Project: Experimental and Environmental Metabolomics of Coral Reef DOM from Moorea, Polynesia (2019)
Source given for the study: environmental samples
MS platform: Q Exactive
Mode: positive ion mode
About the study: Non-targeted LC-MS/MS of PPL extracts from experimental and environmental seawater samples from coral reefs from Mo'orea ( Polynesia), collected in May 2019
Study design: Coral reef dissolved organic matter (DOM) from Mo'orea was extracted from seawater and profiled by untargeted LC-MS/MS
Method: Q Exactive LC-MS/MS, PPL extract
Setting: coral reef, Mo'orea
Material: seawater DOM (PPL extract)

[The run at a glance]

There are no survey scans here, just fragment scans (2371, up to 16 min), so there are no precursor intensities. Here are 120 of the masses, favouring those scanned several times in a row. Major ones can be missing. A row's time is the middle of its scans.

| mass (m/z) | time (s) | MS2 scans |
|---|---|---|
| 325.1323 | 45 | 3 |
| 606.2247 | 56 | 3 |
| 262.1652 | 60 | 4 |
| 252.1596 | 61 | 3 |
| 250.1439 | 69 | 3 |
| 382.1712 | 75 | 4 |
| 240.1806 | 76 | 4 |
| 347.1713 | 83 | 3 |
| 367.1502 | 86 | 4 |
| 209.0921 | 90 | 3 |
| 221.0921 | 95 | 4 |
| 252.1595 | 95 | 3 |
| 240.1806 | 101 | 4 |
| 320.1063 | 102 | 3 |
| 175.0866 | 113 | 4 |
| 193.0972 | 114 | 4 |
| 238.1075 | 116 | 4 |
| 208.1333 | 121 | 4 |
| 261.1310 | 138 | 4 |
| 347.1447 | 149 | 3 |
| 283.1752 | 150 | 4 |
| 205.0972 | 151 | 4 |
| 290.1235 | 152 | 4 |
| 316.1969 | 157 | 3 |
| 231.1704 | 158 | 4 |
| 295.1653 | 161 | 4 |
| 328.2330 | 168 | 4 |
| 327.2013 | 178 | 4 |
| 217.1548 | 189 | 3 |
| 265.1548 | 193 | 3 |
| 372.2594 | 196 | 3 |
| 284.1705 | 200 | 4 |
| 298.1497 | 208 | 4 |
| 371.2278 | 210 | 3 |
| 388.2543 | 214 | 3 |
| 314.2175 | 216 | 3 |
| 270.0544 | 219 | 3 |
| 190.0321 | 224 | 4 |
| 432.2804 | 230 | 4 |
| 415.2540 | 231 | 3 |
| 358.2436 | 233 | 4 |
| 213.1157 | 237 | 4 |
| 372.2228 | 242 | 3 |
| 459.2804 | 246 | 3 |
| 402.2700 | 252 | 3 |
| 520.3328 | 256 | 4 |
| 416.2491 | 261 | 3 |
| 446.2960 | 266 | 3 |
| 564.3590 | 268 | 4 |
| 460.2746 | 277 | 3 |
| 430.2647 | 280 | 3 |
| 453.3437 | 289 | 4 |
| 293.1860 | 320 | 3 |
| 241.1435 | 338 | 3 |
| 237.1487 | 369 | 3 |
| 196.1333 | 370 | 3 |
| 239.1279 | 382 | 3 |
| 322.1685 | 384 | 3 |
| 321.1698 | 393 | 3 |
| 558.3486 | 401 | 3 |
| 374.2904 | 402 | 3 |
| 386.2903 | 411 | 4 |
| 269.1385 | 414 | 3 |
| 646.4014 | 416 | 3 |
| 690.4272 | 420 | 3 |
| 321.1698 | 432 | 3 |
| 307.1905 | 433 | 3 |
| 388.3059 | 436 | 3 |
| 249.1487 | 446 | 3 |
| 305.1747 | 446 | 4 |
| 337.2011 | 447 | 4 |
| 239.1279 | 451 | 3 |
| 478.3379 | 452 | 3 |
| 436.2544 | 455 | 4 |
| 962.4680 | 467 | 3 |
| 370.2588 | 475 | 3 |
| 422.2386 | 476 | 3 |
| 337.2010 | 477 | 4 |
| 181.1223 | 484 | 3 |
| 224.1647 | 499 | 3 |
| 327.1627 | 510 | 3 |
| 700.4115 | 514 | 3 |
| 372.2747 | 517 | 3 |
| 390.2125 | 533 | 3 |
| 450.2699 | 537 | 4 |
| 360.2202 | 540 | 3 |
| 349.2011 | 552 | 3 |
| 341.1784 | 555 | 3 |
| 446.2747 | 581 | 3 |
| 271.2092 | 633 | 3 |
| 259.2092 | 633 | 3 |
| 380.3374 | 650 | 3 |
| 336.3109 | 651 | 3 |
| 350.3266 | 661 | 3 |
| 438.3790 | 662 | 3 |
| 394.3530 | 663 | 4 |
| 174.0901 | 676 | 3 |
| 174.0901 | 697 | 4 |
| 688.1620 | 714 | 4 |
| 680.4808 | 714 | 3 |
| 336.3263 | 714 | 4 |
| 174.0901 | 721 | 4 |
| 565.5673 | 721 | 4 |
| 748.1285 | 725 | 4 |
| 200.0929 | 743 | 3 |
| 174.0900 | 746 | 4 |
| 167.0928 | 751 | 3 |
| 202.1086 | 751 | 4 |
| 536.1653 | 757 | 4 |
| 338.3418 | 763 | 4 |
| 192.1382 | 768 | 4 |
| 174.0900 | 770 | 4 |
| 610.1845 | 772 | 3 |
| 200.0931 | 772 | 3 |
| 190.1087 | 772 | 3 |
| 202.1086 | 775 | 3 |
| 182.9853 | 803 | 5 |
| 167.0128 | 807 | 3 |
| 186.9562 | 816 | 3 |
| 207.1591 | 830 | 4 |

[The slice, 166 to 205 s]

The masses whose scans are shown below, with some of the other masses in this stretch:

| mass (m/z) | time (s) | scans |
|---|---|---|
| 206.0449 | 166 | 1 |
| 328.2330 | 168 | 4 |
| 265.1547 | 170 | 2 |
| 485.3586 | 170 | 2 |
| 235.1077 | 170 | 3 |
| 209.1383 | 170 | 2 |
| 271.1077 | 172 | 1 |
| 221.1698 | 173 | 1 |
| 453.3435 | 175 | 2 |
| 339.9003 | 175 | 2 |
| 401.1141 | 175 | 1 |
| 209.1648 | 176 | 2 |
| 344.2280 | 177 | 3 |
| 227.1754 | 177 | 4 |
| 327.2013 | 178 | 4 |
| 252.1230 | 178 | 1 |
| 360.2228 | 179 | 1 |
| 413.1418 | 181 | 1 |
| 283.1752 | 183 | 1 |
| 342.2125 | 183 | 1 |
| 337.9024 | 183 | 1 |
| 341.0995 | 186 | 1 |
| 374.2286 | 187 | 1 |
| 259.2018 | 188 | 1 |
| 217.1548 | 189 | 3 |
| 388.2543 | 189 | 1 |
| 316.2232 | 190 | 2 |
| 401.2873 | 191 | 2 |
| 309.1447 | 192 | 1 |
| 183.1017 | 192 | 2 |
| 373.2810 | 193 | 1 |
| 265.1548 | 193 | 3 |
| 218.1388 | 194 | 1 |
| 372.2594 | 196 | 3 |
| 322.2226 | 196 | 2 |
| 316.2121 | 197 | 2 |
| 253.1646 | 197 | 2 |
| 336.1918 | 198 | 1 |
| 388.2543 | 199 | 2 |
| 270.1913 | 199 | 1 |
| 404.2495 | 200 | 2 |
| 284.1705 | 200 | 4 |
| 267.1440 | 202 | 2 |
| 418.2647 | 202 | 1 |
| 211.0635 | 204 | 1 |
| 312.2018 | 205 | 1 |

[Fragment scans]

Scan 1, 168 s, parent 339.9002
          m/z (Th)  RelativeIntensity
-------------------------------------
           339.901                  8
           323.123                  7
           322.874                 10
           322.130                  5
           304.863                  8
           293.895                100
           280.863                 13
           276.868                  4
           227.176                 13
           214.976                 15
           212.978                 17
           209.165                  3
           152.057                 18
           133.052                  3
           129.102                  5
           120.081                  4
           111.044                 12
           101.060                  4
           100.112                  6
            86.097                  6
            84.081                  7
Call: Reads as inorganic or metal-containing ion. Confidence 0.80.

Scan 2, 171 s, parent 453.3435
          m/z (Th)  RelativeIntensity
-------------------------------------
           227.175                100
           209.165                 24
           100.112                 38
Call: The ion is C24H45N4O4+. Confidence 0.91.
Annotated peaks: 227.175: C12H23N2O2+; 209.165: C12H21N2O+; 100.112: C6H14N+

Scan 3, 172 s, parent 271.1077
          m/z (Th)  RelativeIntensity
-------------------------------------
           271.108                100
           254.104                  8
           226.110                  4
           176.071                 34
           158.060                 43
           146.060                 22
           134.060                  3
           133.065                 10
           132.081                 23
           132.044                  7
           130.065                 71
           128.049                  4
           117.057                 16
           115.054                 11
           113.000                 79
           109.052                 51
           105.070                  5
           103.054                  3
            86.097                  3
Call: Ion formula probably C15H15N2O3+. Confidence 0.72.
Annotated peaks: 271.108: C15H15N2O3+ precursor; 254.104: C15H14N2O2+•; 176.071: C10H10NO2+ loss of C5H5NO; 158.060: C10H8NO+; 146.060: C9H8NO+; 133.065: C9H9O+; 132.081: C9H10N+; 132.044: C8H6NO+; 130.065: C9H8N+; 128.049: C9H6N+; 117.057: C8H7N+•; 115.054: C9H7+; 109.052: C6H7NO+•; 105.070: C8H9+

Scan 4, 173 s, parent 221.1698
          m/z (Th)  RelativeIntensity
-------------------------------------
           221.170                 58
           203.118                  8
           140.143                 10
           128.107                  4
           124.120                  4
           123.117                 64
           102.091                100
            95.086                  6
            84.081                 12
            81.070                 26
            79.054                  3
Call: By mass alone: 102.091 C5H12NO+.

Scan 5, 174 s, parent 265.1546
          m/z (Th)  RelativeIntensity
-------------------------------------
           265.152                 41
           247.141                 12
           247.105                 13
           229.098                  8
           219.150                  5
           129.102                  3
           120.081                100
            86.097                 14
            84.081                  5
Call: C14H21N2O3+; most likely C14H20N2O3 as [M+H]+. No structure assigned. Confidence 0.94. Class: Carboxylic acids and derivatives.
Annotated peaks: 219.150: C13H19N2O+ loss of CH2O2; 120.081: C8H10N+; 86.097: C5H12N+; 84.081: C5H10N+

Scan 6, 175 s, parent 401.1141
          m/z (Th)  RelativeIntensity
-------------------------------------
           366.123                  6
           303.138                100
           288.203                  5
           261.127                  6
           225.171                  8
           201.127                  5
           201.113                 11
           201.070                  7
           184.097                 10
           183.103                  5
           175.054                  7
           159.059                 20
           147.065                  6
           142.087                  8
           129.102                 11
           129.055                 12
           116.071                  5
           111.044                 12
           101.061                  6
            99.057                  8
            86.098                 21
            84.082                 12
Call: Tentatively S-acetylphosphopantotheine, CC(=O)SCCNC(=O)CCNC(=O)C(O)C(C)(C)COP(=O)(O)O or a related isomer (C13H25N2O8PS, [M+H]+). Confidence 0.51. Class: Carboxylic acids and derivatives.
Chance of each structure for C13H25N2O8PS [M+H]+: S-acetylphosphopantotheine, CC(=O)SCCNC(=O)CCNC(=O)C(O)C(C)(C)COP(=O)(O)O, p=43%; none of these, p=57%
Annotated peaks: 303.138: C13H23N2O4S+ loss of H3PO4; 261.127: C11H21N2O3S+; 201.113: C10H17O4+; 184.097: C9H14NO3+; 183.103: C10H15O3+; 175.054: C6H11N2O2S+; 159.059: C6H11N2OS+; 147.065: C6H11O4+; 142.087: C7H12NO2+; 129.102: C6H13N2O+; 129.055: C6H9O3+; 116.071: C5H10NO2+; 111.044: C6H7O2+

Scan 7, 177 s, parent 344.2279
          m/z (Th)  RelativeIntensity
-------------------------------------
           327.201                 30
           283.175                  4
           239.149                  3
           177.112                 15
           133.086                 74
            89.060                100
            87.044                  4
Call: [M+NH4]+ of C14H30O8: heptaethylene glycol, OCCOCCOCCOCCOCCOCCOCCO. Confidence 0.96. Class: Organooxygen compounds.
Chance of each structure for C14H30O8 [M+NH4]+: heptaethylene glycol, OCCOCCOCCOCCOCCOCCOCCO, p=96%; none of these, p=4%
Annotated peaks: 327.201: C14H31O8+ loss of NH3; 177.112: C8H17O4+ (*CCOCCOCCOCCO); 133.086: C6H13O3+ (*CCOCCOCCO); 89.060: C4H9O2+ (*CCOCCO)

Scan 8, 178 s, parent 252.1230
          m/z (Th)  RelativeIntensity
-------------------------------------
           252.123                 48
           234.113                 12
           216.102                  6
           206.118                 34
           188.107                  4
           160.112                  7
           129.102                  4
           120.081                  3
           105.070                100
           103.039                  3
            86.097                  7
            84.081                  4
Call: C13H18NO4+; most likely C13H17NO4 as [M+H]+. No structure assigned. Confidence 0.96. Class: Carboxylic acids and derivatives.
Chance of each structure for C13H17NO4 [M+H]+: 2-(2-phenylethylamino)pentanedioic acid, O=C(O)CCC(NCCc1ccccc1)C(=O)O (in silico), p=10%; none of these, p=90%
Annotated peaks: 252.123: C13H18NO4+ precursor; 234.113: C13H16NO3+ loss of H2O; 216.102: C13H14NO2+ loss of 2 H2O; 206.118: C12H16NO2+ loss of CH2O2; 188.107: C12H14NO+ loss of CH2O2 + H2O; 160.112: C11H14N+ loss of C2H4O4; 105.070: C8H9+; 86.097: C5H12N+; 84.081: C5H10N+

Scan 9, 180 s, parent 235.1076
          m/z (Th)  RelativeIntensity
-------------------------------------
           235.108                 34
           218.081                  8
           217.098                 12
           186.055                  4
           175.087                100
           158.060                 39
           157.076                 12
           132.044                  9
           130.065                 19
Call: C12H15N2O3+; most likely C12H14N2O3 as [M+H]+. No structure assigned. Confidence 0.93.
Chance of each structure for C12H14N2O3 [M+H]+: COC(=O)C(N)CC1C(=O)Nc2ccccc21 (in silico), p=15%; COC(=O)CC1c2ccccc2NC(=O)C1N, p=5%; COC(=O)C1CC2c3ccccc3NOC2N1, p=5%; COC(=O)C1CC2(O)c3ccccc3NC2N1, p=5%; none of these, p=70%
Annotated peaks: 235.108: C12H15N2O3+ precursor; 218.081: C12H12NO3+ loss of NH3; 217.098: C12H13N2O2+ loss of H2O; 175.087: C10H11N2O+ loss of C2H4O2; 158.060: C10H8NO+ loss of C2H7NO2; 157.076: C10H9N2+ loss of C2H6O3; 132.044: C8H6NO+; 130.065: C9H8N+

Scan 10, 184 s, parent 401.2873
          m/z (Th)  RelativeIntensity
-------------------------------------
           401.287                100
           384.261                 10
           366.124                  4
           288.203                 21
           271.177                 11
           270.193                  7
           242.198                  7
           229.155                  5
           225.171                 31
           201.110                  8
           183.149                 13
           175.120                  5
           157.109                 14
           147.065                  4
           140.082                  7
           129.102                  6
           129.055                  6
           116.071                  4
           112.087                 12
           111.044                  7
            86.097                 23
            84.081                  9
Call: Likely isoleucylleucylarginine, CCC(C)C(N)C(=O)NC(CC(C)C)C(=O)NC(CCCN=C(N)N)C(=O)O or a close isomer (C18H36N6O4, [M+H]+). Confidence 0.81. Class: Polypeptides.
Annotated peaks: 401.287: C18H37N6O4+ precursor; 384.261: C18H34N5O4+ loss of NH3; 288.203: C12H26N5O3+; 271.177: C12H23N4O3+; 270.193: C12H24N5O2+; 242.198: C11H24N5O+; 229.155: C11H21N2O3+; 225.171: C11H21N4O+; 201.110: C6H13N6O2+; 183.149: C10H19N2O+; 175.120: C6H15N4O2+; 157.109: C6H13N4O+; 147.065: C6H11O4+; 140.082: C6H10N3O+; 129.102: C6H13N2O+; 129.055: C6H9O3+; 116.071: C5H10NO2+; 112.087: C5H10N3+; 111.044: C6H7O2+; 86.097: C5H12N+; 84.081: C5H10N+

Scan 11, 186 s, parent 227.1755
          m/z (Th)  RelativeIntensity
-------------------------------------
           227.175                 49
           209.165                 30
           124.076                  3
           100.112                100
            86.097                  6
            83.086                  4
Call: The ion is C12H23N2O2+. Confidence 1.00.
Annotated peaks: 227.175: C12H23N2O2+ precursor; 209.165: C12H21N2O+ loss of H2O; 100.112: C6H14N+; 86.097: C5H12N+; 83.086: C6H11+

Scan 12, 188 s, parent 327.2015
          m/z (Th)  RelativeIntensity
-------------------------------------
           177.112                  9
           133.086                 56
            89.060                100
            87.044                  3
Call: [M+H]+ of C14H30O8: heptaethylene glycol, OCCOCCOCCOCCOCCOCCOCCO. Confidence 0.94. Class: Organooxygen compounds.
Chance of each structure for C14H30O8 [M+H]+: heptaethylene glycol, OCCOCCOCCOCCOCCOCCOCCO, p=94%; none of these, p=6%
Annotated peaks: 177.112: C8H17O4+ (*CCOCCOCCOCCO); 133.086: C6H13O3+ (*CCOCCOCCO); 89.060: C4H9O2+ (*CCOCCO)

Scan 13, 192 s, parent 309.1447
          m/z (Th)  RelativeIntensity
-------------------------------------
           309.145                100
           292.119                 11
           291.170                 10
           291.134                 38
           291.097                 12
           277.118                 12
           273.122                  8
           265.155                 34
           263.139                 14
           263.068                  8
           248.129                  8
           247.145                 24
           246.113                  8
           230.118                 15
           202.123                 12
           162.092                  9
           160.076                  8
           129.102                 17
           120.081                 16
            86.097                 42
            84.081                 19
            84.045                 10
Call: The ion is C15H21N2O5+. Confidence 1.00.
Annotated peaks: 309.145: C15H21N2O5+ precursor; 292.119: C15H18NO5+ loss of NH3; 291.134: C15H19N2O4+ loss of H2O; 277.118: C14H17N2O4+ loss of CH4O; 265.155: C14H21N2O3+ loss of CO2; 263.139: C14H19N2O3+ loss of CH2O2; 248.129: C14H18NO3+ loss of CH3NO2; 247.145: C14H19N2O2+ loss of CH2O3; 246.113: C14H16NO3+ loss of CH5NO2; 230.118: C14H16NO2+ loss of CH5NO3; 202.123: C13H16NO+; 162.092: C10H12NO+; 160.076: C10H10NO+; 129.102: C6H13N2O+; 120.081: C8H10N+; 86.097: C5H12N+; 84.081: C5H10N+; 84.045: C4H6NO+

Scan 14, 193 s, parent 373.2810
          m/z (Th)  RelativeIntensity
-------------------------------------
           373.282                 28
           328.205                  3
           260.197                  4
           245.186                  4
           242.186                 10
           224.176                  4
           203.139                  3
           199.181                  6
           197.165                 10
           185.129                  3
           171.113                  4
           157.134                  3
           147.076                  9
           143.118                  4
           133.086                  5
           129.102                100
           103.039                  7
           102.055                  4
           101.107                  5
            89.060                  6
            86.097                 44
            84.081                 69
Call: Tentatively Lys-Ile-Leu, CCC(C)C(NC(=O)C(N)CCCCN)C(=O)NC(CC(C)C)C(=O)O or a related isomer (C18H36N4O4, [M+H]+). Confidence 0.52. Class: Polypeptides.
Annotated peaks: 373.282: C18H37N4O4+ precursor; 260.197: C12H26N3O3+; 245.186: C12H25N2O3+; 242.186: C12H24N3O2+; 199.181: C11H23N2O+; 197.165: C11H21N2O+; 147.076: C5H11N2O3+; 129.102: C6H13N2O+; 103.039: C4H7O3+; 101.107: C5H13N2+; 86.097: C5H12N+; 84.081: C5H10N+

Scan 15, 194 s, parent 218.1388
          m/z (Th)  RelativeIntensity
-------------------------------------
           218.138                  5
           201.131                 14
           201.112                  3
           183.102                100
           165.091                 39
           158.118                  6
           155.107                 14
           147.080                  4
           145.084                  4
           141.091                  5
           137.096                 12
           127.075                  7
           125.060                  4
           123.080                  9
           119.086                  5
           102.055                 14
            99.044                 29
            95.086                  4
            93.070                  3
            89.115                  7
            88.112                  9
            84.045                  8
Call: The ion is C10H20NO4+. Confidence 1.00.
Annotated peaks: 218.138: C10H20NO4+ precursor; 183.102: C10H15O3+ loss of H2O + NH3; 165.091: C10H13O2+ loss of 2 H2O + NH3; 158.118: C8H16NO2+ loss of C2H4O2; 155.107: C9H15O2+ loss of CH5NO2; 147.080: C10H11O+; 141.091: C8H13O2+ loss of C2H7NO2; 137.096: C9H13O+; 127.075: C7H11O2+ loss of C3H9NO2; 125.060: C7H9O2+; 123.080: C8H11O+; 119.086: C9H11+; 99.044: C5H7O2+; 95.086: C7H11+

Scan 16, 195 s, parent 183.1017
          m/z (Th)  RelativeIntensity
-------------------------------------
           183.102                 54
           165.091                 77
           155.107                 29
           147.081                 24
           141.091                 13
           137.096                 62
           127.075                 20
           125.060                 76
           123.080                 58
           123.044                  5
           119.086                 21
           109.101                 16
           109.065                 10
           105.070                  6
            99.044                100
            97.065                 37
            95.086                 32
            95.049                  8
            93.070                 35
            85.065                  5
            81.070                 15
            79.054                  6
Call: The ion is C10H15O3+. May be an in-source fragment. Confidence 1.00.
Annotated peaks: 183.102: C10H15O3+ precursor; 165.091: C10H13O2+ loss of H2O; 155.107: C9H15O2+ loss of CO; 147.081: C10H11O+ loss of 2 H2O; 141.091: C8H13O2+ loss of C2H2O; 137.096: C9H13O+ loss of CH2O2; 127.075: C7H11O2+ loss of C3H4O; 125.060: C7H9O2+ loss of C3H6O; 123.080: C8H11O+ loss of C2H4O2; 123.044: C7H7O2+ loss of C3H8O; 119.086: C9H11+ loss of CH2O2 + H2O; 109.101: C8H13+ loss of C2H2O3; 109.065: C7H9O+ loss of C3H6O2; 105.070: C8H9+ loss of C2H6O3; 99.044: C5H7O2+ loss of C5H8O; 97.065: C6H9O+ loss of C4H6O2; 95.086: C7H11+ loss of C3H4O3; 95.049: C6H7O+ loss of C4H8O2; 93.070: C7H9+ loss of C3H6O3; 85.065: C5H9O+ loss of C5H6O2; 81.070: C6H9+; 79.054: C6H7+

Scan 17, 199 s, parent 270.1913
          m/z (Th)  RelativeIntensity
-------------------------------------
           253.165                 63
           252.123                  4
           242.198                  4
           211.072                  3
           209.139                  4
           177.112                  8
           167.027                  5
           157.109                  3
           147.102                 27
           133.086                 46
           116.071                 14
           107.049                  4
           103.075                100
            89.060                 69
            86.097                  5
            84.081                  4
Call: [M+NH4]+ of C11H24O6: 2,5,8,11,14-Pentaoxahexadecan-16-ol, COCCOCCOCCOCCOCCO. Confidence 0.93. Class: Organooxygen compounds.
Chance of each structure for C11H24O6 [M+NH4]+: 2,5,8,11,14-Pentaoxahexadecan-16-ol, COCCOCCOCCOCCOCCO, p=93%; none of these, p=7%
Annotated peaks: 253.165: C11H25O6+ loss of NH3; 177.112: C8H17O4+; 147.102: C7H15O3+ (*CCOCCOCCOC); 133.086: C6H13O3+; 103.075: C5H11O2+ (*CCOCCOC); 89.060: C4H9O2+

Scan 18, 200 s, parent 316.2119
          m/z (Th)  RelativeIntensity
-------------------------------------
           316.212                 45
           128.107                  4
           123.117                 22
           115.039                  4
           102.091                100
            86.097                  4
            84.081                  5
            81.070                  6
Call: C16H30NO5+; most likely C16H29NO5 as [M+H]+. No structure assigned. Confidence 0.91. Class: Fatty Acyls.
Chance of each structure for C16H29NO5 [M+H]+: COC(=O)CCC(=O)OCCN1C(C)(C)CC(O)CC1(C)C, p=9%; CC1(C)CC(OC(=O)CCCC(=O)O)CC(C)(C)N1CCO (in silico), p=3%; COC(=O)CCC(=O)OC1CC(C)(C)N(CCO)C(C)(C)C1 (in silico), p=3%; none of these, p=85%
Annotated peaks: 316.212: C16H30NO5+ precursor; 123.117: C9H15+; 115.039: C5H7O3+; 102.091: C5H12NO+; 86.097: C5H12N+; 84.081: C5H10N+; 81.070: C6H9+

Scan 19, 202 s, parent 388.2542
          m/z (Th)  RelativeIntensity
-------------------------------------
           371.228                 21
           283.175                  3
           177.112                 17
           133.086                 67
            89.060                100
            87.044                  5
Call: [M+NH4]+ of C16H34O9: Octaethylene glycol, OCCOCCOCCOCCOCCOCCOCCOCCO. Confidence 0.91. Class: Organooxygen compounds.
Chance of each structure for C16H34O9 [M+NH4]+: Octaethylene glycol, OCCOCCOCCOCCOCCOCCOCCOCCO, p=91%; none of these, p=9%
Annotated peaks: 371.228: C16H35O9+ loss of NH3; 177.112: C8H17O4+ (*CCOCCOCCOCCO); 133.086: C6H13O3+ (*CCOCCOCCO); 89.060: C4H9O2+ (*CCOCCO); 87.044: C4H7O2+

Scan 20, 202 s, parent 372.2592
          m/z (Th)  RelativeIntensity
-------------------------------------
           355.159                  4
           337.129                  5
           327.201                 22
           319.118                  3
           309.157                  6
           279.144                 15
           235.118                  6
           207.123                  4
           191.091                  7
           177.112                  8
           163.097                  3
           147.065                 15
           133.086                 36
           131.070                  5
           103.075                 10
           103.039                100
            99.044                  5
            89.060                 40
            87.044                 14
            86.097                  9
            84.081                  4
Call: C16H38NO8+; most likely C16H34O8 as [M+NH4]+. No structure assigned. Confidence 0.81.
Chance of each structure for C16H34O8 [M+NH4]+: CCOCCOCCOCCOCCOCCOCCOCCO, p=13%; none of these, p=87%
Annotated peaks: 327.201: C14H31O8+ loss of C2H7N; 191.091: C8H15O5+; 177.112: C8H17O4+; 147.065: C6H11O4+; 133.086: C6H13O3+; 131.070: C6H11O3+; 103.075: C5H11O2+; 103.039: C4H7O3+; 99.044: C5H7O2+; 89.060: C4H9O2+; 87.044: C4H7O2+

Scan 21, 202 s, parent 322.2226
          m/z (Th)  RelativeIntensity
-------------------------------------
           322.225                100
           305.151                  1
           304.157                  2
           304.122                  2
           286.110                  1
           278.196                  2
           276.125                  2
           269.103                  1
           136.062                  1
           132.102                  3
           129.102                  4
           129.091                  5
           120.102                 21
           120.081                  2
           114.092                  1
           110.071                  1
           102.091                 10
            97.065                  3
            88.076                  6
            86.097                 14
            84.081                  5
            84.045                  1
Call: Tentative formulas, best first: C15H32NO6+, score 0.72. Under C15H32NO6+: assigned ions: 278.196 C13H28NO5+, 129.091 C7H13O2+, 97.065 C6H9O+.

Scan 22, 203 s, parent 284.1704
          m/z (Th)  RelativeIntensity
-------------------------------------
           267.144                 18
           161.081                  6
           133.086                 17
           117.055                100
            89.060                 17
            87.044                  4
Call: Tentatively COC(=O)COCCOCCOCCOCCO (C11H22O7, [M+NH4]+). Confidence 0.69. Class: Carboxylic acids and derivatives.
Chance of each structure for C11H22O7 [M+NH4]+: COC(=O)COCCOCCOCCOCCO, p=69%; none of these, p=31%
Annotated peaks: 267.144: C11H23O7+ loss of NH3; 133.086: C6H13O3+; 117.055: C5H9O3+; 89.060: C4H9O2+

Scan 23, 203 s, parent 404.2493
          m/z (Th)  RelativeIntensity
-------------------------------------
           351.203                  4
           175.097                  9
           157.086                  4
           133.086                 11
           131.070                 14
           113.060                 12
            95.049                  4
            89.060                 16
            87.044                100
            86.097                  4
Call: Ion formula probably C16H38NO10+. Another ion of the same compound would help confirm this. Confidence 0.82.
Annotated peaks: 175.097: C8H15O4+; 133.086: C6H13O3+; 131.070: C6H11O3+; 113.060: C6H9O2+; 95.049: C6H7O+; 89.060: C4H9O2+; 87.044: C4H7O2+; 86.097: C5H12N+

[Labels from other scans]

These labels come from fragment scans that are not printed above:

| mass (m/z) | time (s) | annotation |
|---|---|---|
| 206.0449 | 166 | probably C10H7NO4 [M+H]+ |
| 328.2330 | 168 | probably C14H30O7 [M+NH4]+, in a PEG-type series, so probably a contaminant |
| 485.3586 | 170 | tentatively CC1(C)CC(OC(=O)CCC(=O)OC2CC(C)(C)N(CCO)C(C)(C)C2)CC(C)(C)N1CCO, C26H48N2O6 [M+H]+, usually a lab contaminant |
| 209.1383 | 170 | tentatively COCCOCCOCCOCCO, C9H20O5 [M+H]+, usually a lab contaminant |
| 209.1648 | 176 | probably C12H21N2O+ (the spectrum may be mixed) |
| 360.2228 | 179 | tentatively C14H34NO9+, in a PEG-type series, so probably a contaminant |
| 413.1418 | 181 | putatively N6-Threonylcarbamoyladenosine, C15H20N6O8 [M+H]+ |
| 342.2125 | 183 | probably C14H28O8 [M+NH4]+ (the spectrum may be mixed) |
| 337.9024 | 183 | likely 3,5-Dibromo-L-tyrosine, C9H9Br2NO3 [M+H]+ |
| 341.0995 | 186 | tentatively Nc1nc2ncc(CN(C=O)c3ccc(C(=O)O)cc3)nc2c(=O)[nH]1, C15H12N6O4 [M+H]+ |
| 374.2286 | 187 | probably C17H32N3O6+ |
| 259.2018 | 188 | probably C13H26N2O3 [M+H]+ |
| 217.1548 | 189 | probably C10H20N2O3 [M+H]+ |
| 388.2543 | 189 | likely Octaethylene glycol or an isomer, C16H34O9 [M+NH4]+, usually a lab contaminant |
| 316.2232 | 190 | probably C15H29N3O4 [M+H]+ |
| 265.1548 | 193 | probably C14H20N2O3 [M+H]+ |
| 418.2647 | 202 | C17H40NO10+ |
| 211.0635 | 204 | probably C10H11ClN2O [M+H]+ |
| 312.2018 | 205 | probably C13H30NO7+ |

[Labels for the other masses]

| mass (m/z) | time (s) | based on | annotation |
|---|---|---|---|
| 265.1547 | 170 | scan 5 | probably C14H20N2O3 [M+H]+ |
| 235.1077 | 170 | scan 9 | probably C12H14N2O3 [M+H]+ |
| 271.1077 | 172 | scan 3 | tentatively C15H15N2O3+ |
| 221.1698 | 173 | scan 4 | no label |
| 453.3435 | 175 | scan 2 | C24H45N4O4+ |
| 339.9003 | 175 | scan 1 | probably an inorganic or metal-containing ion |
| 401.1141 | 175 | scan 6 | tentatively S-acetylphosphopantotheine or an isomer, C13H25N2O8PS [M+H]+ |
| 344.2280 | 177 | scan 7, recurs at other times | heptaethylene glycol, C14H30O8 [M+NH4]+, usually a lab contaminant (perhaps background, or a peak's tail) |
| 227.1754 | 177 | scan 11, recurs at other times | C12H23N2O2+ (perhaps background, or a peak's tail) |
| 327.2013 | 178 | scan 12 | heptaethylene glycol, C14H30O8 [M+H]+, usually a lab contaminant |
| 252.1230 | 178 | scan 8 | probably C13H17NO4 [M+H]+ |
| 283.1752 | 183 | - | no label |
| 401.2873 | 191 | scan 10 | likely isoleucylleucylarginine or an isomer, C18H36N6O4 [M+H]+ |
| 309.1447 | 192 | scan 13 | C15H21N2O5+ |
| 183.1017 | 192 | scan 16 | C10H15O3+ |
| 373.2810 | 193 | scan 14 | tentatively Lys-Ile-Leu or an isomer, C18H36N4O4 [M+H]+ |
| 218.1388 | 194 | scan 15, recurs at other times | C10H20NO4+ (perhaps background, or a peak's tail) |
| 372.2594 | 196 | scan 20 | probably C16H34O8 [M+NH4]+, in a PEG-type series, so probably a contaminant |
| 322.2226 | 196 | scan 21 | no label |
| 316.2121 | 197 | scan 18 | probably C16H29NO5 [M+H]+ |
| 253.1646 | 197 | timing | probably [M+H]+ of the molecule that gives 270.1913 (2,5,8,11,14-Pentaoxahexadecan-16-ol), usually a lab contaminant |
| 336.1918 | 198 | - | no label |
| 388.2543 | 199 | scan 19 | Octaethylene glycol, C16H34O9 [M+NH4]+, usually a lab contaminant |
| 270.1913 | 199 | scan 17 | 2,5,8,11,14-Pentaoxahexadecan-16-ol, C11H24O6 [M+NH4]+, usually a lab contaminant |
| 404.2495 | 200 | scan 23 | tentatively C16H38NO10+, in a PEG-type series, so probably a contaminant |
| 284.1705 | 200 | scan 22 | tentatively COC(=O)COCCOCCOCCOCCO, C11H22O7 [M+NH4]+, usually a lab contaminant |
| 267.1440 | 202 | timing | probably [M+H]+ of the molecule that gives 284.1705 (tentatively COC(=O)COCCOCCOCCOCCO), usually a lab contaminant |

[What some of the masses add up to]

- At 199 s, 2 masses probably come from one molecule, 2,5,8,11,14-Pentaoxahexadecan-16-ol (C11H24O6), usually a lab contaminant: 270.1913 [M+NH4]+ and 253.1646 [M+H]+.
- At 200 s, 2 masses probably come from one molecule, tentatively COC(=O)COCCOCCOCCOCCO (C11H22O7), usually a lab contaminant: 284.1705 [M+NH4]+ and 267.1440 [M+H]+.